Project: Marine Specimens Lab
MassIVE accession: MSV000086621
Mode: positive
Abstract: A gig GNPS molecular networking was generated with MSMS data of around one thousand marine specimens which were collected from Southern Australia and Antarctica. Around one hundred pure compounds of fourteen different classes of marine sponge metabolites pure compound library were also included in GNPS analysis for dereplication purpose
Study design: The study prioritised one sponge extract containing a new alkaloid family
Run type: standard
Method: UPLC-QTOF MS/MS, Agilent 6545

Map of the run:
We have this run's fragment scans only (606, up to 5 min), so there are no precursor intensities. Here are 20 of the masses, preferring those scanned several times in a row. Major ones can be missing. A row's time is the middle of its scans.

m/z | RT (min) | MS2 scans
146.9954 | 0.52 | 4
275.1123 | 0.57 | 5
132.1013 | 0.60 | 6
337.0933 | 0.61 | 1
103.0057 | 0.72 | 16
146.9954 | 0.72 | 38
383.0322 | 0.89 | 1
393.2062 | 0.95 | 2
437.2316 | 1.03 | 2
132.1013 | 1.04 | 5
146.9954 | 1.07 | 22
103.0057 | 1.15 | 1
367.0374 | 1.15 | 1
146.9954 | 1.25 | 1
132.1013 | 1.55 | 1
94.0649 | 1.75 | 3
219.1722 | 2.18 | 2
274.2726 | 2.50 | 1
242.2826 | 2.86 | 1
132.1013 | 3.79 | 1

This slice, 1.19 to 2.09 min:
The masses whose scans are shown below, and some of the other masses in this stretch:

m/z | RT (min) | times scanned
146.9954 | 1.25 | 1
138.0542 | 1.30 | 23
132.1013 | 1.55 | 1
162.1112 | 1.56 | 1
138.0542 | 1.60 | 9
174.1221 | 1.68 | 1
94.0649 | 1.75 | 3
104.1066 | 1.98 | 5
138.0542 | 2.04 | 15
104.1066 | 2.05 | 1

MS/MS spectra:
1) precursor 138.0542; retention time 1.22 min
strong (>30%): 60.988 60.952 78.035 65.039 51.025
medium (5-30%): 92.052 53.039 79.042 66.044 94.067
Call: The ion is C7H8NO2+. A better scan would help confirm this. Much of the strong signal is not assigned to this ion.

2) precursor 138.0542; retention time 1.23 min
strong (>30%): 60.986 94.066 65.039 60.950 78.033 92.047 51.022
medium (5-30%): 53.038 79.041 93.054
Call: The ion is C7H8NO2+.

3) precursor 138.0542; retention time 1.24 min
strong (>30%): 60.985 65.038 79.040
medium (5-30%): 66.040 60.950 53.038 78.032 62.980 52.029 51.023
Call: The ion is C7H8NO2+. A better scan would help confirm this. Much of the strong signal is not assigned to this ion.

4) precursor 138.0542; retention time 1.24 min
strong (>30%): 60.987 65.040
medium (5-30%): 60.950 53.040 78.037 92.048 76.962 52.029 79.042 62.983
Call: The ion is C7H8NO2+. A better scan would help confirm this. Much of the strong signal is not assigned to this ion.

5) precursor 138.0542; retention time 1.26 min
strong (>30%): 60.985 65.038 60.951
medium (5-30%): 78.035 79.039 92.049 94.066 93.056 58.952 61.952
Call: The ion is C7H8NO2+. Much of the strong signal is not assigned to this ion.

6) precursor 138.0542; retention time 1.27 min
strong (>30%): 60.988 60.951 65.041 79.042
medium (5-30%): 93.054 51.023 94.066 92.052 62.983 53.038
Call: The ion is C7H8NO2+. A better scan would help confirm this. Much of the strong signal is not assigned to this ion.

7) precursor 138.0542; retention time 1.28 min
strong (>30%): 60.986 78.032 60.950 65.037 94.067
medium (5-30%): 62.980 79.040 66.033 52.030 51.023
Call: The ion is C7H8NO2+. A better scan would help confirm this. Much of the strong signal is not assigned to this ion.

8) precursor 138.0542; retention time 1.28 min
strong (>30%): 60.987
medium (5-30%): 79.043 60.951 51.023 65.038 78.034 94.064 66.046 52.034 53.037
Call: The ion is C7H8NO2+. Much of the strong signal is not assigned to this ion.

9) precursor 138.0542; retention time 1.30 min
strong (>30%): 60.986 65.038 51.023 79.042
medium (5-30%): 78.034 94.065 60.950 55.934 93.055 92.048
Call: The ion is C7H8NO2+. A better scan would help confirm this.
Peaks:
- 94.065: C6H8N+ (loss of CO2)
- 78.034: C5H4N+ (loss of C2H4O2)
- 65.038: C5H5+ (loss of C2H3NO2)
- 51.023: C4H3+ (loss of C3H5NO2)

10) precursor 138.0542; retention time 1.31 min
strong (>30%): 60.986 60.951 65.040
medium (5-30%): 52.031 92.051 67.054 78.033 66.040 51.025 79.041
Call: The ion is C7H8NO2+. Much of the strong signal is not assigned to this ion.

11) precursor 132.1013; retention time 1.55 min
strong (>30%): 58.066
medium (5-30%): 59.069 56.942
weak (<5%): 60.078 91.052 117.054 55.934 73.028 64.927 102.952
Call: The ion is C6H14NO2+. Class: Carboxylic acids and derivatives. A better scan would help confirm this.
Peaks:
- 58.066: C3H8N+ (loss of C3H6O2)

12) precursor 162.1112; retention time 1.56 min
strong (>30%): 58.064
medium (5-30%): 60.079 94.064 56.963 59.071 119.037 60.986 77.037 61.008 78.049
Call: Best ion formula, uncertain: C7H16NO3+.
Peaks:
- 94.064: C6H8N+
- 60.079: C3H10N+ (loss of C4H6O3)
- 58.064: C3H8N+ (loss of C4H8O3)

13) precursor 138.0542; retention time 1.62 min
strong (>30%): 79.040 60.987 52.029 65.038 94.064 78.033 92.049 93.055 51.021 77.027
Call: The ion is C7H8NO2+. A better scan would help confirm this. Much of the strong signal is not assigned to this ion.

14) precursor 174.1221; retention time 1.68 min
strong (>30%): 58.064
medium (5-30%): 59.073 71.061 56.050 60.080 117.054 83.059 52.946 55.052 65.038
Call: Best ion formula, uncertain: C7H16N3O2+.
Peaks:
- 71.061: C3H7N2+ (loss of C4H9NO2)
- 65.038: C5H5+
- 60.080: C3H10N+ (loss of C4H6N2O2)
- 58.064: C3H8N+ (loss of C4H8N2O2)
- 56.050: C3H6N+ (loss of C4H10N2O2)

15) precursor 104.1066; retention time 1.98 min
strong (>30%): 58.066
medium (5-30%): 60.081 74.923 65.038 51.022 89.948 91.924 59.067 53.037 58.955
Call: The ion is C5H14NO+. Class: Organonitrogen compounds.
Peaks:
- 60.081: C3H10N+ (loss of C2H4O)
- 58.066: C3H8N+ (loss of C2H6O)

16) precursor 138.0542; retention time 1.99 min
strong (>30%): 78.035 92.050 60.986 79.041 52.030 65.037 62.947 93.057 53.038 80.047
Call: The ion is C7H8NO2+.
Peaks:
- 92.050: C6H6N+ (loss of CH2O2)
- 78.035: C5H4N+ (loss of C2H4O2)
- 65.037: C5H5+ (loss of C2H3NO2)
- 53.038: C4H5+ (loss of C3H3NO2)

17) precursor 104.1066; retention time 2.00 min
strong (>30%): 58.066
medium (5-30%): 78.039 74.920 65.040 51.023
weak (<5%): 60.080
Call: The ion is C5H14NO+.
Peaks:
- 58.066: C3H8N+ (loss of C2H6O)

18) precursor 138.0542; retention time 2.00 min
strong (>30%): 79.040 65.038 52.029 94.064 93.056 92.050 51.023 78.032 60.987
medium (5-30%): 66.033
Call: The ion is C7H8NO2+. Class: Pyridines and derivatives.
Peaks:
- 94.064: C6H8N+ (loss of CO2)
- 92.050: C6H6N+ (loss of CH2O2)
- 78.032: C5H4N+ (loss of C2H4O2)
- 66.033: C4H4N+ (loss of C3H4O2)
- 65.038: C5H5+ (loss of C2H3NO2)
- 51.023: C4H3+ (loss of C3H5NO2)

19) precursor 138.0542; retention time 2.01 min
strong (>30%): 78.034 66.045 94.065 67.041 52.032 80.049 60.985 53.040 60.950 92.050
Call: The ion is C7H8NO2+.
Candidates, with the chance of each:
- Trigonelline, C[n+]1cccc(C(=O)[O-])c1 as [M]+: 10%
- Homarine, C[n+]1ccccc1C(=O)[O-] as [M+H]+: 4%
- not listed: 86%
Peaks:
- 94.065: C6H8N+ (loss of CO2)
- 92.050: C6H6N+ (loss of CH2O2)
- 80.049: C5H6N+ (loss of C2H2O2)
- 78.034: C5H4N+ (loss of C2H4O2)
- 53.040: C4H5+ (loss of C3H3NO2)

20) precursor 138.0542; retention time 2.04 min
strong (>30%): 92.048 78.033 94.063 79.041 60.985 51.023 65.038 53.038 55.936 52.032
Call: The ion is C7H8NO2+. Class: Pyridines and derivatives.
Peaks:
- 92.048: C6H6N+ (loss of CH2O2)
- 78.033: C5H4N+ (loss of C2H4O2)
- 65.038: C5H5+ (loss of C2H3NO2)
- 53.038: C4H5+ (loss of C3H3NO2)
- 51.023: C4H3+ (loss of C3H5NO2)

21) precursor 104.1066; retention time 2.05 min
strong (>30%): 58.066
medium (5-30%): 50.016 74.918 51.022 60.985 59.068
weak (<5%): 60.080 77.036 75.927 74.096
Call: The ion is C5H14NO+. Class: Organonitrogen compounds.
Peaks:
- 58.066: C3H8N+ (loss of C2H6O)

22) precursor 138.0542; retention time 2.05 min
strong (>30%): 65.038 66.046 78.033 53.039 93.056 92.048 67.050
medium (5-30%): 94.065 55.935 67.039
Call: The ion is C7H8NO2+. Class: Pyridines and derivatives.
Peaks:
- 94.065: C6H8N+ (loss of CO2)
- 92.048: C6H6N+ (loss of CH2O2)
- 78.033: C5H4N+ (loss of C2H4O2)
- 65.038: C5H5+ (loss of C2H3NO2)
- 53.039: C4H5+ (loss of C3H3NO2)

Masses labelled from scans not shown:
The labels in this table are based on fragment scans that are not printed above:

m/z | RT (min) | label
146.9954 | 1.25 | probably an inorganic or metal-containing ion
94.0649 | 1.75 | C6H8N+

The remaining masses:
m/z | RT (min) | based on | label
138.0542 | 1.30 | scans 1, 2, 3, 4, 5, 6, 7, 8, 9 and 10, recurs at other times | probably C7H8NO2+ (the spectrum may be mixed) (perhaps background, or a peak's tail)
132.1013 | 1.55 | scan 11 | probably C6H14NO2+
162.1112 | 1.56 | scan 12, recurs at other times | tentatively C7H16NO3+ (perhaps background, or a peak's tail)
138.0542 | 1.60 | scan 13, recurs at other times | probably C7H8NO2+ (the spectrum may be mixed) (perhaps background, or a peak's tail)
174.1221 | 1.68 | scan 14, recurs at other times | tentatively C7H16N3O2+ (perhaps background, or a peak's tail)
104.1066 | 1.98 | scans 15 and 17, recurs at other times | C5H14NO+ (perhaps background, or a peak's tail)
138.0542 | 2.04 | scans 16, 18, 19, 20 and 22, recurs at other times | C7H8NO2+ (perhaps background, or a peak's tail)
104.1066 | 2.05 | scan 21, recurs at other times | C5H14NO+ (perhaps background, or a peak's tail)